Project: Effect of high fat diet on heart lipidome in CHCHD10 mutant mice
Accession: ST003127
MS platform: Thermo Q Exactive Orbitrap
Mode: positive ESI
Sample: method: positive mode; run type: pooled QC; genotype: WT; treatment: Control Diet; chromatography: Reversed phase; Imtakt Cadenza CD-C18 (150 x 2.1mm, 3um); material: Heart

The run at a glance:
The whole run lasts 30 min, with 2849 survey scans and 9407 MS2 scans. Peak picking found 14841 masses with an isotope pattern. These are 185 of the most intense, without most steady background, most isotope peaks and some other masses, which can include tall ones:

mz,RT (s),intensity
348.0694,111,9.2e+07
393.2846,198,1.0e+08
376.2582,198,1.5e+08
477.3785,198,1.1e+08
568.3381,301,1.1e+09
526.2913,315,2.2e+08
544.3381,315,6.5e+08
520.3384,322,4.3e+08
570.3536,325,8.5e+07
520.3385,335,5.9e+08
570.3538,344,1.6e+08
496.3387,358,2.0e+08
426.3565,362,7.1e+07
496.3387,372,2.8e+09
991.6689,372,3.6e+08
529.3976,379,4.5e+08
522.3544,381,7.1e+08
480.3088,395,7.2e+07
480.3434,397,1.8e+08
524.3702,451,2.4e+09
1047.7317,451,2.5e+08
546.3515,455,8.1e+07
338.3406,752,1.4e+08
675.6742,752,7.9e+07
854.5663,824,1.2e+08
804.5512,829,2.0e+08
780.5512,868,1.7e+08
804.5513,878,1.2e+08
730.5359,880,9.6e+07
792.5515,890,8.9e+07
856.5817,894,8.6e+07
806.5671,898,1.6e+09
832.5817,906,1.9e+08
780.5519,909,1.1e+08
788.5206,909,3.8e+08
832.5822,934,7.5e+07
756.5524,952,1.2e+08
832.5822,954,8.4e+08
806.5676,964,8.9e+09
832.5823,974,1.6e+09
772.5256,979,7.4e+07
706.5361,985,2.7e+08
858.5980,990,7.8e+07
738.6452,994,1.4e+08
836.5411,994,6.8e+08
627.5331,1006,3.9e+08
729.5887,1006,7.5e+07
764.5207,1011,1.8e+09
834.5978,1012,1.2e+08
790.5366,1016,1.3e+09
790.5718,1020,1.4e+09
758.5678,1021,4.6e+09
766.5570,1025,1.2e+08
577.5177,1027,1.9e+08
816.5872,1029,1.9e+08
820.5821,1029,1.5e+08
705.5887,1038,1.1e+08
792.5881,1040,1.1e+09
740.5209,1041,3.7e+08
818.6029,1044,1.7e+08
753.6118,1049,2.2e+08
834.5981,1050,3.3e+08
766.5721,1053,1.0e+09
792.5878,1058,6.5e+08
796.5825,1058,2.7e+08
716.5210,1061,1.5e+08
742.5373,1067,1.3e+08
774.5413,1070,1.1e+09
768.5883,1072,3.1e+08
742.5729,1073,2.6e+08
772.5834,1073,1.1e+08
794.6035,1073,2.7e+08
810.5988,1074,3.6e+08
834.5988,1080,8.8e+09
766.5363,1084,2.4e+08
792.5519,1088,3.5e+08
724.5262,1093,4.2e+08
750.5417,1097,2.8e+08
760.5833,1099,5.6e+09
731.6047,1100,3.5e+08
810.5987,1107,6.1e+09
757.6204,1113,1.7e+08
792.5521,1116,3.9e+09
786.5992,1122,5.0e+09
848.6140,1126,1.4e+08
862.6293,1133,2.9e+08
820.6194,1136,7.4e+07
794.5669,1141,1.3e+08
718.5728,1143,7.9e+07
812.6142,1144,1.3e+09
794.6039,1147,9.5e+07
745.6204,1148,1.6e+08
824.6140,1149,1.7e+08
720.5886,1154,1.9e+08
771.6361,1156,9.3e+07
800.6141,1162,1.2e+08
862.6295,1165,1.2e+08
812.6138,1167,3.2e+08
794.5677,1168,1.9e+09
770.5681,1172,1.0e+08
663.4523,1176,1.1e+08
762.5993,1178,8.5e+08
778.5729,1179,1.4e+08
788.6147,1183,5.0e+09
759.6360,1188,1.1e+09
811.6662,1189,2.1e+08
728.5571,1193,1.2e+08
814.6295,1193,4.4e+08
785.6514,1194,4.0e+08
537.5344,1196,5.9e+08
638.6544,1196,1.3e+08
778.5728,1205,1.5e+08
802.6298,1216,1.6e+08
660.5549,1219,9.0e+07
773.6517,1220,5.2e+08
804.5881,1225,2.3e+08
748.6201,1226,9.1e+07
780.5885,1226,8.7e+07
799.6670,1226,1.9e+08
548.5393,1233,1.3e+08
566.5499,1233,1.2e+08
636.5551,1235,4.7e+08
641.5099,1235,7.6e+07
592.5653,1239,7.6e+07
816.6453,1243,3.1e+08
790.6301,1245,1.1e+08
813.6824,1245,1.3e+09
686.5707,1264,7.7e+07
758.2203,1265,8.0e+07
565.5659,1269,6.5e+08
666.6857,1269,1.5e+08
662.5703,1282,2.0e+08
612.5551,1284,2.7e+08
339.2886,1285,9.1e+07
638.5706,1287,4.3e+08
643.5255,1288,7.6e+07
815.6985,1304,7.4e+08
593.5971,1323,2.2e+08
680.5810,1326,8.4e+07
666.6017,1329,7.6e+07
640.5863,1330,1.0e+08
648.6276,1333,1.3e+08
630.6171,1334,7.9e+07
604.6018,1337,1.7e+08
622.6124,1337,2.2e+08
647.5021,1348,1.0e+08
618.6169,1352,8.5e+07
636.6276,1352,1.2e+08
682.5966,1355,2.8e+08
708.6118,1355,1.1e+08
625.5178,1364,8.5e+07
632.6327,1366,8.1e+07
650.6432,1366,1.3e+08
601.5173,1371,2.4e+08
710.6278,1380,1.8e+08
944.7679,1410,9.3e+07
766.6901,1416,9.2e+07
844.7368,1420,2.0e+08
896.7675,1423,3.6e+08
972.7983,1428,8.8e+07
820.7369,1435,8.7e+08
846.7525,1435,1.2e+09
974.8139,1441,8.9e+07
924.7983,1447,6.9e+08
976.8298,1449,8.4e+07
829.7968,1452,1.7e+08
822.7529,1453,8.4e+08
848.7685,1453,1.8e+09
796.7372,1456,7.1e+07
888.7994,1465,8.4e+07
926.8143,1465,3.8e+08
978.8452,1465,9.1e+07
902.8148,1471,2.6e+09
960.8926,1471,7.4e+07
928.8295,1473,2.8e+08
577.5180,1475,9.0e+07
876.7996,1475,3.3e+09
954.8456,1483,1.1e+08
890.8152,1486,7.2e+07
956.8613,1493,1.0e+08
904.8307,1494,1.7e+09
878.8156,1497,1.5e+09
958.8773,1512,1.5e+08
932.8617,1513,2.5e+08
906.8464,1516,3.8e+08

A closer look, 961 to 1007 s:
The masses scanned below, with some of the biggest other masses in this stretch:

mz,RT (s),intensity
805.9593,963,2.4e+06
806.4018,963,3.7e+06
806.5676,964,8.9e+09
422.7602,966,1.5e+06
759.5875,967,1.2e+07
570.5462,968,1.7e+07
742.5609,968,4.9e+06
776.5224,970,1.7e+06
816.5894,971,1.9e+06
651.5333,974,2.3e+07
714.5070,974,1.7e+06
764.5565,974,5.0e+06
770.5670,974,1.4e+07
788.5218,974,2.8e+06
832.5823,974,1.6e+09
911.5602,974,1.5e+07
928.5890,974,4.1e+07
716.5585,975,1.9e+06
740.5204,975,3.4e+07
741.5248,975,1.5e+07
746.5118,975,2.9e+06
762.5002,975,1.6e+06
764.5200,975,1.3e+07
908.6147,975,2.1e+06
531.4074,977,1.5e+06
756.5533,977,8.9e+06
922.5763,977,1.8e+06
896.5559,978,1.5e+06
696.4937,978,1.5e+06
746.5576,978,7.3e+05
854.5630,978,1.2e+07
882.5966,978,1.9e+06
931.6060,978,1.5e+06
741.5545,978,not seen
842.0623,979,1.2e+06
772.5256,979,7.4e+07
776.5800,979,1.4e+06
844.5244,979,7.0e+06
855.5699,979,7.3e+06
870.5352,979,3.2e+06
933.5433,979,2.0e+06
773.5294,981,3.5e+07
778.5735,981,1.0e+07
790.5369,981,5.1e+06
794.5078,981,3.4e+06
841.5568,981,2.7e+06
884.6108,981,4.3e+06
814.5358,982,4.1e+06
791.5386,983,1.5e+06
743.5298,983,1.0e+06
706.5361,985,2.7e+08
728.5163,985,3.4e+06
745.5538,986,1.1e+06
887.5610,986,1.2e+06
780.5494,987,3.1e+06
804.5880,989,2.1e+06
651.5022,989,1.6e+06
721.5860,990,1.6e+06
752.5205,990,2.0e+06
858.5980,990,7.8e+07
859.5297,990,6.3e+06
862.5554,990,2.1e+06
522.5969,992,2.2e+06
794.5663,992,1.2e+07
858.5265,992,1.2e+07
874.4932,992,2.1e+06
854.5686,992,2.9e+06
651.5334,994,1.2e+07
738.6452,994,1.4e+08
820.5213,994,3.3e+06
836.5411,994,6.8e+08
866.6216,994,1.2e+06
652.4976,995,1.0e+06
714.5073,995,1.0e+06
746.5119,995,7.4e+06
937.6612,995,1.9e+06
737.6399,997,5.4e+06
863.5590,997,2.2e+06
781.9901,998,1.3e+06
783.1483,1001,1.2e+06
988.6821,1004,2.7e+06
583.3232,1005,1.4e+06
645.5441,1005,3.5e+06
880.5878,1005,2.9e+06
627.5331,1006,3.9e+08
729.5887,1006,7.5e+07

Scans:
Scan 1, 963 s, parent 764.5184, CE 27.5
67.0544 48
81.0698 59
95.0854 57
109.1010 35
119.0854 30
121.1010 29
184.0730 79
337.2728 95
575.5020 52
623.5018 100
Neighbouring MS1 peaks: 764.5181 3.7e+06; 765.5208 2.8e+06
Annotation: Composition C43H75NO8P+; not identified further. Estimated probability 1.00. Class: Glycerophospholipids.
Peak assignments: 67.0544 C5H7+; 81.0698 C6H9+; 95.0854 C7H11+; 109.1010 C8H13+; 119.0854 C9H11+; 121.1010 C9H13+; 337.2728 C21H37O3+; 575.5020 C37H67O4+; 623.5018 C41H67O4+

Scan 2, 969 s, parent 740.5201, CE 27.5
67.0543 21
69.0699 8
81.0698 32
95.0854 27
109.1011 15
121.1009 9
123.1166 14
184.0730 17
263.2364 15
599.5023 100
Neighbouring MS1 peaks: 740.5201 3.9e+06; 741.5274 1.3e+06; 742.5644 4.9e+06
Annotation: Composition C41H75NO8P+; not identified further. Estimated probability 1.00. Class: Glycerophospholipids.
Peak assignments: 67.0543 C5H7+; 69.0699 C5H9+; 81.0698 C6H9+; 95.0854 C7H11+; 109.1011 C8H13+; 121.1009 C9H13+; 123.1166 C9H15+; 263.2364 C18H31O+; 599.5023 C39H67O4+

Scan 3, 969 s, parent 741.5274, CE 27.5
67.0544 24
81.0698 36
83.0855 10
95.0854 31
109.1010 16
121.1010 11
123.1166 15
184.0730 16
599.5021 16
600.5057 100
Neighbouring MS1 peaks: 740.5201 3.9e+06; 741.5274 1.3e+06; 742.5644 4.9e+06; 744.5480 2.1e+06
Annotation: Best ion formula, uncertain: C41H75NO8P+. What was isolated is the M+1 isotope of that ion. Estimated probability 0.78.

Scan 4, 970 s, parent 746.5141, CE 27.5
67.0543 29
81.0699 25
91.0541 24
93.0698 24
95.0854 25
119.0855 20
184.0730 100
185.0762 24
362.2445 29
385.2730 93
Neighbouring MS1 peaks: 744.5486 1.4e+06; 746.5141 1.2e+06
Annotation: Composition C43H73NO7P+; not identified further. Estimated probability 0.90. Class: Glycerophospholipids.
Peak assignments: 67.0543 C5H7+; 81.0699 C6H9+; 91.0541 C7H7+; 93.0698 C7H9+; 95.0854 C7H11+; 119.0855 C9H11+; 362.2445 C18H37NO4P+; 385.2730 C25H37O3+

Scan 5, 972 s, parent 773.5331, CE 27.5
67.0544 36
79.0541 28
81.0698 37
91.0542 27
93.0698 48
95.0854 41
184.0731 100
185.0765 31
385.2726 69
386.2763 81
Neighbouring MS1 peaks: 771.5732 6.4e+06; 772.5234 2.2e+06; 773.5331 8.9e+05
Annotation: Low-mass fragments fit 95.0854 C7H11+, 93.0698 C7H9+, 91.0542 C7H7+, 81.0698 C6H9+, 79.0541 C6H7+, 67.0544 C5H7+. No confident formula. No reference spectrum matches.

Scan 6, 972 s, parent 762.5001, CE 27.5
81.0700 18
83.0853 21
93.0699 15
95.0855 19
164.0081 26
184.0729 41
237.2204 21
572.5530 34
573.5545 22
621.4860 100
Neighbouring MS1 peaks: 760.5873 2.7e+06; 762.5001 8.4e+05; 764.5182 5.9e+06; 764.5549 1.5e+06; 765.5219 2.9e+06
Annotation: Best ion formula, uncertain: C41H74NNaO8P+. A better scan would help confirm this. Estimated probability 0.75.
Peak assignments: 81.0700 C6H9+; 83.0853 C6H11+; 93.0699 C7H9+; 95.0855 C7H11+; 164.0081 C2H8NNaO4P+; 237.2204 C16H29O+; 572.5530 C39H72O2+•

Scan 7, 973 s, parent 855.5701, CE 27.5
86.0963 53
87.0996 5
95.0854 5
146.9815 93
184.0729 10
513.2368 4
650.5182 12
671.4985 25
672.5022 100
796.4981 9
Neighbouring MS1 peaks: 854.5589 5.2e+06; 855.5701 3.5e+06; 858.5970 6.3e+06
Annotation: Probably PC 40:7, C48H82NO8P, as [M+Na]+. What was isolated is the M+1 isotope of that ion. Estimated probability 0.87.

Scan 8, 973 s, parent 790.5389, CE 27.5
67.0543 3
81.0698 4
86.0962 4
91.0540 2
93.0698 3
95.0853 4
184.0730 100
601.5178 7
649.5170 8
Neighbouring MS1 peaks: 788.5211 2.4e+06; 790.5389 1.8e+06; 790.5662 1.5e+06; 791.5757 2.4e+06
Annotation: Best ion formula, uncertain: C45H77NO8P+. Estimated probability 0.86. Class: Glycerophospholipids.
Peak assignments: 601.5178 C39H69O4+; 649.5170 C43H69O4+

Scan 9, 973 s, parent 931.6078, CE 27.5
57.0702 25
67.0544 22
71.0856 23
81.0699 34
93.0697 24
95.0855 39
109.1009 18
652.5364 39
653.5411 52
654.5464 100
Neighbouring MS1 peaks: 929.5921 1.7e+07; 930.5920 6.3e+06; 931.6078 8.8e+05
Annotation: Low-mass fragments fit 109.1009 C8H13+, 95.0855 C7H11+, 93.0697 C7H9+, 81.0699 C6H9+, 71.0856 C5H11+, 67.0544 C5H7+, 57.0702 C4H9+. No confident formula. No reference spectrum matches.

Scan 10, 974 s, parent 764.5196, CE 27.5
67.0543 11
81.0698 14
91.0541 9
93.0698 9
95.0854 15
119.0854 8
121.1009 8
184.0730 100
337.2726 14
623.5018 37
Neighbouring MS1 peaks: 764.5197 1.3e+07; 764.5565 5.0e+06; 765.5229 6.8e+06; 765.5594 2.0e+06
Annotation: Composition C43H75NO8P+; not identified further. Estimated probability 1.00. Class: Glycerophospholipids.
Peak assignments: 67.0543 C5H7+; 81.0698 C6H9+; 91.0541 C7H7+; 93.0698 C7H9+; 95.0854 C7H11+; 119.0854 C9H11+; 121.1009 C9H13+; 337.2726 C21H37O3+; 623.5018 C41H67O4+

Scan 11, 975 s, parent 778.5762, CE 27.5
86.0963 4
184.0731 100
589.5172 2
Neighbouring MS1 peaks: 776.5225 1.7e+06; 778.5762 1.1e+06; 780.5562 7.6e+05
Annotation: Best ion formula, uncertain: C45H81NO7P+. Estimated probability 0.81.

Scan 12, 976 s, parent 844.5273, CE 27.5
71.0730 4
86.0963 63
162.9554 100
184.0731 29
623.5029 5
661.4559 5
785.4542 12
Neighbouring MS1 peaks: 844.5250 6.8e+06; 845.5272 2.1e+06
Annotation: Losses from the precursor: C3H9N to 785.4542. Low-mass fragments fit 86.0963 C5H12N+. No confident formula. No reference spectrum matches.

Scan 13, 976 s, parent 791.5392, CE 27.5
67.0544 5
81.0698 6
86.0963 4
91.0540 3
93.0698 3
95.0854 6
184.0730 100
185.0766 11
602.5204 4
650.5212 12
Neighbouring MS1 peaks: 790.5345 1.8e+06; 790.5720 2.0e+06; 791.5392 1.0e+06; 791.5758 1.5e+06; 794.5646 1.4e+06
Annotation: Best ion formula, uncertain: C45H77NO8P+. What was isolated is the M+1 isotope of that ion. Estimated probability 0.82. The spectrum may be mixed.

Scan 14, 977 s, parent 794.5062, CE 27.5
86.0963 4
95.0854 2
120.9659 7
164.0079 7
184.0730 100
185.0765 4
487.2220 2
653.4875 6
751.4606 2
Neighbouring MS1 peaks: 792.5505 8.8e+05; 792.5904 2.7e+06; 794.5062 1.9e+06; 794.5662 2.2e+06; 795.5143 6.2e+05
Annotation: Best ion formula, uncertain: C42H78KNO8P+. Another ion of the same compound would help confirm this. Estimated probability 0.75. The spectrum may be mixed.
Peak assignments: 86.0963 C5H12N+

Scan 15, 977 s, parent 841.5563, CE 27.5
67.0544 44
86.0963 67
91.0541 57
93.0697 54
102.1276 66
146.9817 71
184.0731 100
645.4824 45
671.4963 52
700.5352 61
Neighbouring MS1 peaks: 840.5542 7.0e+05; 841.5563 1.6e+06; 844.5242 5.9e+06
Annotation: Best ion formula, uncertain: C49H79NO8P+. What was isolated is the M+1 isotope of that ion. Estimated probability 0.79.

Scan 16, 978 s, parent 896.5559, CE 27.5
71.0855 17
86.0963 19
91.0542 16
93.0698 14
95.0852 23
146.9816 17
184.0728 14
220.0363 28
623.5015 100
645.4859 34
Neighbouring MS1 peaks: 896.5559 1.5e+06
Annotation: Probably PC 42:8, C50H84NO8P, as [M+K]+. Another ion of the same compound would help confirm this. Estimated probability 0.82.
Peak assignments: 71.0855 C5H11+; 86.0963 C5H12N+; 91.0542 C7H7+; 93.0698 C7H9+; 95.0852 C7H11+

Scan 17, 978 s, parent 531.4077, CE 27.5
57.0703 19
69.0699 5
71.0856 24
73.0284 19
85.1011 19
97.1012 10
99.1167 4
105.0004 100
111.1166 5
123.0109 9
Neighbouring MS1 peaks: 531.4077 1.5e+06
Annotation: [M+H]+ of C30H58O5S; probably CCCCCCCCCCCCOC(=O)CCSCCC(=O)OCCCCCCC(O)CCCCC or a near isomer. Estimated probability 0.86. Class: Carboxylic acids and derivatives.
Peak assignments: 57.0703 C4H9+; 69.0699 C5H9+; 71.0856 C5H11+; 73.0284 C3H5O2+; 85.1011 C6H13+; 97.1012 C7H13+; 99.1167 C7H15+; 105.0004 C3H5O2S+; 111.1166 C8H15+; 123.0109 C3H7O3S+

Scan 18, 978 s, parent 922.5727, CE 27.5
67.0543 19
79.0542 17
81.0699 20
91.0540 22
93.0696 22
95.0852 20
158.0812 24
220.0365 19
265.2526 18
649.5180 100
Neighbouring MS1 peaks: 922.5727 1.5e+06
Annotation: Low-mass fragments fit 158.0812 C7H12NO3+, 95.0852 C7H11+, 93.0696 C7H9+, 91.0540 C7H7+, 81.0699 C6H9+, 79.0542 C6H7+, 67.0543 C5H7+. No confident formula. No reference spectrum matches.

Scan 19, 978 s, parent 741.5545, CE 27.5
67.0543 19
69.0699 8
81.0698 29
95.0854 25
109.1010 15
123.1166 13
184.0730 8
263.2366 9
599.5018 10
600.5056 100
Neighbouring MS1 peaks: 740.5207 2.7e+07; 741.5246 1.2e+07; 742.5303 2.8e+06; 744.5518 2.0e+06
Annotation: Low-mass fragments fit 123.1166 C9H15+, 109.1010 C8H13+, 95.0854 C7H11+, 81.0698 C6H9+, 69.0699 C5H9+, 67.0543 C5H7+. Formula candidates: C41H78N2O7P+, score 0.16. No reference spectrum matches.

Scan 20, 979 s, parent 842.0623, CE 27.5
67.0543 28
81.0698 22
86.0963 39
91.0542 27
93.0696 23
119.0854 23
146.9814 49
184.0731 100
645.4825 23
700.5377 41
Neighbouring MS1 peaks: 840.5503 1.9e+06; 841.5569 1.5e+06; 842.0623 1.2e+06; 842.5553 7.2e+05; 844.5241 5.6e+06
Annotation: Low-mass fragments fit 119.0854 C9H11+, 93.0696 C7H9+, 91.0542 C7H7+, 86.0963 C5H12N+, 81.0698 C6H9+, 67.0543 C5H7+. No confident formula. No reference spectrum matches. The spectrum may be mixed.

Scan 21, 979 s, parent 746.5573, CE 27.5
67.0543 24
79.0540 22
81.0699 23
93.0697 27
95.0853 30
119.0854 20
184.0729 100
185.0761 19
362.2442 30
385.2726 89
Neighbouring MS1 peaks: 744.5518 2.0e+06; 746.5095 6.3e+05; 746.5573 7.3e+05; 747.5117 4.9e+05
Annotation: Low-mass fragments fit 119.0854 C9H11+, 95.0853 C7H11+, 93.0697 C7H9+, 81.0699 C6H9+, 79.0540 C6H7+, 67.0543 C5H7+. No confident formula. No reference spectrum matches.

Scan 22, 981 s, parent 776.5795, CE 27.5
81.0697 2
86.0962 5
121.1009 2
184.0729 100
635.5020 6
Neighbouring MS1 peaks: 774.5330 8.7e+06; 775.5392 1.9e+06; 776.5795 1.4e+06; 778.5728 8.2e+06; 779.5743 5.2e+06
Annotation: Likely formula C42H82NO9P ([M+H]+, ion C42H83NO9P+). Estimated probability 0.83. Class: Glycerophospholipids.
Peak assignments: 86.0962 C5H12N+; 635.5020 C35H72O7P+

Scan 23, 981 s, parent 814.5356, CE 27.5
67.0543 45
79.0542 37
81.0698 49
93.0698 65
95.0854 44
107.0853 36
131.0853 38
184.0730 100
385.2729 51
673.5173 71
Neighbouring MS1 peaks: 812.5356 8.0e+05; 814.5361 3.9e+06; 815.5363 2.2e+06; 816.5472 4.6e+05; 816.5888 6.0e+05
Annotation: Best ion formula, uncertain: C42H82KNO9P+. Estimated probability 0.89. Class: Glycerophospholipids. Another ion of the same compound would help confirm this.
Peak assignments: 67.0543 C5H7+; 79.0542 C6H7+; 81.0698 C6H9+; 93.0698 C7H9+; 95.0854 C7H11+; 107.0853 C8H11+; 131.0853 C10H11+; 385.2729 C25H37O3+; 673.5173 C40H74KO5+

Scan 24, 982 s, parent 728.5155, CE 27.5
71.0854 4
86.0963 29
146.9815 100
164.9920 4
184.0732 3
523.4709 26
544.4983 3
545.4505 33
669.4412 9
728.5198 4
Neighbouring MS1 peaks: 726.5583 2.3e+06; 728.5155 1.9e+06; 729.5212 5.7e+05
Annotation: Likely formula C38H76NO8P ([M+Na]+, ion C38H76NNaO8P+). Estimated probability 0.92. Class: Glycerophospholipids.
Peak assignments: 86.0963 C5H12N+; 146.9815 C2H5NaO4P+; 164.9920 C2H7NaO5P+; 728.5198 C38H76NNaO8P+ (precursor)

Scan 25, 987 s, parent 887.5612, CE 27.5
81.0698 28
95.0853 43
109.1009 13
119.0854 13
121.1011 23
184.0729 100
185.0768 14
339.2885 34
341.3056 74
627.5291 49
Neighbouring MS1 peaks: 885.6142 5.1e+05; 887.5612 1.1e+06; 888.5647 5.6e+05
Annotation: Low-mass fragments fit 121.1011 C9H13+, 119.0854 C9H11+, 109.1009 C8H13+, 95.0853 C7H11+, 81.0698 C6H9+. No confident formula. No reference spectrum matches.

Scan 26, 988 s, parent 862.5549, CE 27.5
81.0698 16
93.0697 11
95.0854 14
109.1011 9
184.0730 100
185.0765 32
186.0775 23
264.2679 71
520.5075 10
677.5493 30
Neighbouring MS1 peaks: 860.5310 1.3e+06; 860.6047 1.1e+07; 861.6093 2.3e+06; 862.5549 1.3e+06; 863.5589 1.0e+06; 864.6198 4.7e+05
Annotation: Lipid: PS 42:7 (C48H80NO10P, [M+H]+). Only the total of carbons and double bonds is known.
Peak assignments: 81.0698 C6H9+; 93.0697 C7H9+; 95.0854 C7H11+; 109.1011 C8H13+; 264.2679 C18H34N+; 520.5075 C34H66NO2+

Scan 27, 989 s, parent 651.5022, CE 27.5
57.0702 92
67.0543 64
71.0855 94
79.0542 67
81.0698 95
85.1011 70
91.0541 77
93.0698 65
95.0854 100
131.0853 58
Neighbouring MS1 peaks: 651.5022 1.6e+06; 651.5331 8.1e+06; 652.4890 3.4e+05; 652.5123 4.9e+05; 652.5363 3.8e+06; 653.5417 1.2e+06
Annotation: Formula candidates: C35H71O10+, score 0.53. Top candidate: [M+H]+ of C35H70O10. Under C35H71O10+: peaks explained: 131.0853 C10H11+, 95.0854 C7H11+, 93.0698 C7H9+, 91.0541 C7H7+, 85.1011 C6H13+, 81.0698 C6H9+, 79.0542 C6H7+, 71.0855 C5H11+, 67.0543 C5H7+, 57.0702 C4H9+. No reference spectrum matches. The spectrum may be mixed.

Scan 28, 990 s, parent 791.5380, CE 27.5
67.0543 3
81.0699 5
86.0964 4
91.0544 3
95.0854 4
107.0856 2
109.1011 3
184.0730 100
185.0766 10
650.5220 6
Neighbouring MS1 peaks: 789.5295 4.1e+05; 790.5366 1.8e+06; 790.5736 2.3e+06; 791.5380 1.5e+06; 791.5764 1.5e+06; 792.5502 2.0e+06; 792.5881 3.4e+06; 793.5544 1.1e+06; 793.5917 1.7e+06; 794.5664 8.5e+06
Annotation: Best ion formula, uncertain: C45H77NO8P+. Estimated probability 0.88. Class: Glycerophospholipids. What was isolated is the M+1 isotope of that ion.

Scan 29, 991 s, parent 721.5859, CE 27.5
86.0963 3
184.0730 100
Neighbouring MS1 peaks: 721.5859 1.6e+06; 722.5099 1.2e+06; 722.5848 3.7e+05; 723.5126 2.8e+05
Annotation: Likely formula C39H81N2O7P ([M+H]+, ion C39H82N2O7P+). Estimated probability 0.84.

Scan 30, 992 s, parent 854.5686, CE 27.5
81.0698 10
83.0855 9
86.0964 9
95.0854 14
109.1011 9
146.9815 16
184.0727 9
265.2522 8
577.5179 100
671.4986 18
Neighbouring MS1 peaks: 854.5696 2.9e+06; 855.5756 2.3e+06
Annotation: Best ion formula, uncertain: C48H82NNaO8P+. Estimated probability 0.52.
Peak assignments: 81.0698 C6H9+; 83.0855 C6H11+; 86.0964 C5H12N+; 95.0854 C7H11+; 109.1011 C8H13+; 146.9815 C2H5NaO4P+; 265.2522 C18H33O+

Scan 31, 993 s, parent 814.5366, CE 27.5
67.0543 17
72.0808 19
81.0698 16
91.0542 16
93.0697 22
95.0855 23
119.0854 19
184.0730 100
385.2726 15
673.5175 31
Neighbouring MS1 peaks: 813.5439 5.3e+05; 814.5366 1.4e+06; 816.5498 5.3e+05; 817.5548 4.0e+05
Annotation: Best ion formula, uncertain: C45H78NNaO8P+. Estimated probability 0.85. Class: Glycerophospholipids. Another ion of the same compound would help confirm this.
Peak assignments: 67.0543 C5H7+; 72.0808 C4H10N+; 81.0698 C6H9+; 91.0542 C7H7+; 93.0697 C7H9+; 95.0855 C7H11+; 119.0854 C9H11+; 385.2726 C25H37O3+

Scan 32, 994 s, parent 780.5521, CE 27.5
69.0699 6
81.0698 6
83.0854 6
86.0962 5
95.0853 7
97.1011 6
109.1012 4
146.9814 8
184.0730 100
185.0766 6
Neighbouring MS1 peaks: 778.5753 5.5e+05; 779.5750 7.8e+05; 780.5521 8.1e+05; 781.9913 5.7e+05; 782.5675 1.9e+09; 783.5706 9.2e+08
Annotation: Composition C42H80NNaO8P+; not identified further. Estimated probability 0.91. Class: Glycerophospholipids. Another ion of the same compound would help confirm this.
Peak assignments: 69.0699 C5H9+; 81.0698 C6H9+; 83.0854 C6H11+; 86.0962 C5H12N+; 95.0853 C7H11+; 97.1011 C7H13+; 109.1012 C8H13+; 146.9814 C2H5NaO4P+

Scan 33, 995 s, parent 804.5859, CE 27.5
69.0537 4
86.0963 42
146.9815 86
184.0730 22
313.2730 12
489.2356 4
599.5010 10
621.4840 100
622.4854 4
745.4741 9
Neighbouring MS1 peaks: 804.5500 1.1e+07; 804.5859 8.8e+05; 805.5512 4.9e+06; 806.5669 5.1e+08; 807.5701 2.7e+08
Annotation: Likely formula C47H82NO7P ([M+H]+, ion C47H83NO7P+). Estimated probability 0.88. Class: Glycerophospholipids. A better scan would help confirm this. The spectrum may be mixed.
Peak assignments: 86.0963 C5H12N+; 313.2730 C19H37O3+; 599.5010 C39H67O4+; 621.4840 C34H70O7P+

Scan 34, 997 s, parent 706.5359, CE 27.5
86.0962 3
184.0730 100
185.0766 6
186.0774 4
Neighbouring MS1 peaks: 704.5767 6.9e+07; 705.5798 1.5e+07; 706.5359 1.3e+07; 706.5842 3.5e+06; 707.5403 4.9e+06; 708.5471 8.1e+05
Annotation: This mass peaks at the same time as that of scan 24, and the two masses fit one molecule, C38H76NO8P, as [M+Na]+ there and [M+H]+ here. [M+H]+ of PC 30:0, C38H76NO8P (rule-based lipid annotation). Only the total of carbons and double bonds is known.

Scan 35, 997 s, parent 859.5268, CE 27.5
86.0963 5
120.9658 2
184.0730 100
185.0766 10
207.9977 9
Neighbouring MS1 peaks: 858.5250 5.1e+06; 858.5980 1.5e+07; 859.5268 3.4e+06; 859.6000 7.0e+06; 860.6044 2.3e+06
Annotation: Composition C46H78NNaO10P+; not identified further. Estimated probability 0.92. Class: Glycerophospholipids. What was isolated is the M+1 isotope of that ion. The spectrum may be mixed.

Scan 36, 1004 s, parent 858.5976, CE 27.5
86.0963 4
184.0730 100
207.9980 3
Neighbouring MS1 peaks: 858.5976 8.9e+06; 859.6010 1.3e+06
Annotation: Level 3: PC 42:8 | C50H84NO8P | [M+H]+.
Peak assignments: 86.0963 C5H12N+

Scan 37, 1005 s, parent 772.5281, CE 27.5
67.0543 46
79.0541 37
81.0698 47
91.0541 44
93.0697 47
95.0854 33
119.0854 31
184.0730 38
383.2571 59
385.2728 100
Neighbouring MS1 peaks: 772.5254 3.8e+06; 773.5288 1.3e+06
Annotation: Best ion formula, uncertain: C45H75NO7P+. Estimated probability 0.88. Class: Glycerophospholipids.
Peak assignments: 67.0543 C5H7+; 79.0541 C6H7+; 81.0698 C6H9+; 91.0541 C7H7+; 93.0697 C7H9+; 95.0854 C7H11+; 119.0854 C9H11+; 383.2571 C25H35O3+; 385.2728 C25H37O3+

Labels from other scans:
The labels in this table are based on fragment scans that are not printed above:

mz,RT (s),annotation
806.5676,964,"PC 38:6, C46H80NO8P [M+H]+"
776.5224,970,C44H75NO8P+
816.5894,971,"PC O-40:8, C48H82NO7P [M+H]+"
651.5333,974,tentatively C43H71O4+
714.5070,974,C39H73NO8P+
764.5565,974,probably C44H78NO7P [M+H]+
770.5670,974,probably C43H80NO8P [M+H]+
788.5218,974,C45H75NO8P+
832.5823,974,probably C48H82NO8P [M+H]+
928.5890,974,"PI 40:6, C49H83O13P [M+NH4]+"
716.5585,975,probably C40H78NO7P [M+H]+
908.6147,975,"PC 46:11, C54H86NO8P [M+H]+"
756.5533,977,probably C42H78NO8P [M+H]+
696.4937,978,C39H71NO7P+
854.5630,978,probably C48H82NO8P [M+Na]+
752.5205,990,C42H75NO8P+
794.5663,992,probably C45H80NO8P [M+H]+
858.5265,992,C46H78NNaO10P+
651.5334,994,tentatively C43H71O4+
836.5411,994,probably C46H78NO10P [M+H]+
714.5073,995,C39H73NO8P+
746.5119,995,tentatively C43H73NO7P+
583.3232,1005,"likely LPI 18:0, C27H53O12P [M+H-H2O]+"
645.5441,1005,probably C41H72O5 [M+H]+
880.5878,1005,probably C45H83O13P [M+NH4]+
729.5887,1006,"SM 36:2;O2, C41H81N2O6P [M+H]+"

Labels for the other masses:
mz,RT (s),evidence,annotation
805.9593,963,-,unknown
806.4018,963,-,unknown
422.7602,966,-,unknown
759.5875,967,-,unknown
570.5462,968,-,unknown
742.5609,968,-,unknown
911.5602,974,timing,probably [M+H]+ of the molecule that gives 928.5890 (PI 40:6)
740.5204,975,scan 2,C41H75NO8P+
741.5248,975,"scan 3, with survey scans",probably an isotope peak of 740.5204
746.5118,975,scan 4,C43H73NO7P+
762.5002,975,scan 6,tentatively C41H74NNaO8P+
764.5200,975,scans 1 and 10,C43H75NO8P+
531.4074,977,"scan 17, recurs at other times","likely CCCCCCCCCCCCOC(=O)CCSCCC(=O)OCCCCCCC(O)CCCCC or an isomer, C30H58O5S [M+H]+, usually a lab contaminant (perhaps background, or a peak's tail)"
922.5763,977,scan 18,unknown
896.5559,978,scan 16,"likely PC 42:8, C50H84NO8P [M+K]+"
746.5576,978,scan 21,unknown
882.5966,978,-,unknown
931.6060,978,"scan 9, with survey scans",probably an isotope peak of 928.5890
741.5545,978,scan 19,unknown
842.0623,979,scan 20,unknown
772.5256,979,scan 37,tentatively C45H75NO7P+
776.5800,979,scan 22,probably C42H82NO9P [M+H]+
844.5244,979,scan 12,unknown
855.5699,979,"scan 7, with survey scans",probably an isotope peak of 854.5630
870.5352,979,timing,probably [M+K]+ of the molecule that gives 854.5630 (C48H82NO8P)
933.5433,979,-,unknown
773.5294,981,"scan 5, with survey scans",probably an isotope peak of 772.5256
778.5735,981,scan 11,tentatively C45H81NO7P+
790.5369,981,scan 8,tentatively C45H77NO8P+
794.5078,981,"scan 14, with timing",probably [M+K]+ of the molecule that gives 756.5533 (C42H78NO8P)
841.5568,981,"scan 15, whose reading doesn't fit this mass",unknown
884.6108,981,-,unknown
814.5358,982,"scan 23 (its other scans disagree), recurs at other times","tentatively C42H82KNO9P+ (perhaps background, or a peak's tail)"
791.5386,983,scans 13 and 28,perhaps an isotope peak of C45H77NO8P+
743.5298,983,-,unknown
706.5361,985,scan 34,"PC 30:0, C38H76NO8P [M+H]+"
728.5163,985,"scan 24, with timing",probably [M+Na]+ of the molecule that gives 706.5361 (PC 30:0)
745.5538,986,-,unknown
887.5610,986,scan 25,unknown
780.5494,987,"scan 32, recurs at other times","probably C42H80NNaO8P+ (perhaps background, or a peak's tail)"
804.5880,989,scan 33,probably C47H82NO7P [M+H]+ (the spectrum may be mixed)
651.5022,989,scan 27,unknown
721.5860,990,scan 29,probably C39H81N2O7P [M+H]+
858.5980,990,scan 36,"PC 42:8, C50H84NO8P [M+H]+"
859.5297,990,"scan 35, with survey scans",probably an isotope peak of 858.5265
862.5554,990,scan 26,"PS 42:7, C48H80NO10P [M+H]+"
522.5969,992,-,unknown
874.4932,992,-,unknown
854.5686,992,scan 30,tentatively C48H82NNaO8P+
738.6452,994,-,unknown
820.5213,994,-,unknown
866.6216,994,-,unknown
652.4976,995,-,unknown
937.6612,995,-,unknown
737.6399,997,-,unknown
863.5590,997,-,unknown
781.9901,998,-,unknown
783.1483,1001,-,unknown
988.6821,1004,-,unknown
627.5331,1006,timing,probably [M+H-H2O]+ of the molecule that gives 645.5441 (C41H72O5)

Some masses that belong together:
- At 974 s, 2 masses probably come from one molecule, PI 40:6 (C49H83O13P): 928.5890 [M+NH4]+ and 911.5602 [M+H]+.
- At 977 s, 2 masses probably come from one molecule, C42H78NO8P: 756.5533 [M+H]+ and 794.5078 [M+K]+.
- At 978 s, 2 masses probably come from one molecule, C48H82NO8P: 854.5630 [M+Na]+ and 870.5352 [M+K]+.
- At 985 s, 2 masses probably come from one molecule, PC 30:0 (C38H76NO8P): 706.5361 [M+H]+ and 728.5163 [M+Na]+.
- At 1005 s, 2 masses probably come from one molecule, C41H72O5: 645.5441 [M+H]+ and 627.5331 [M+H-H2O]+.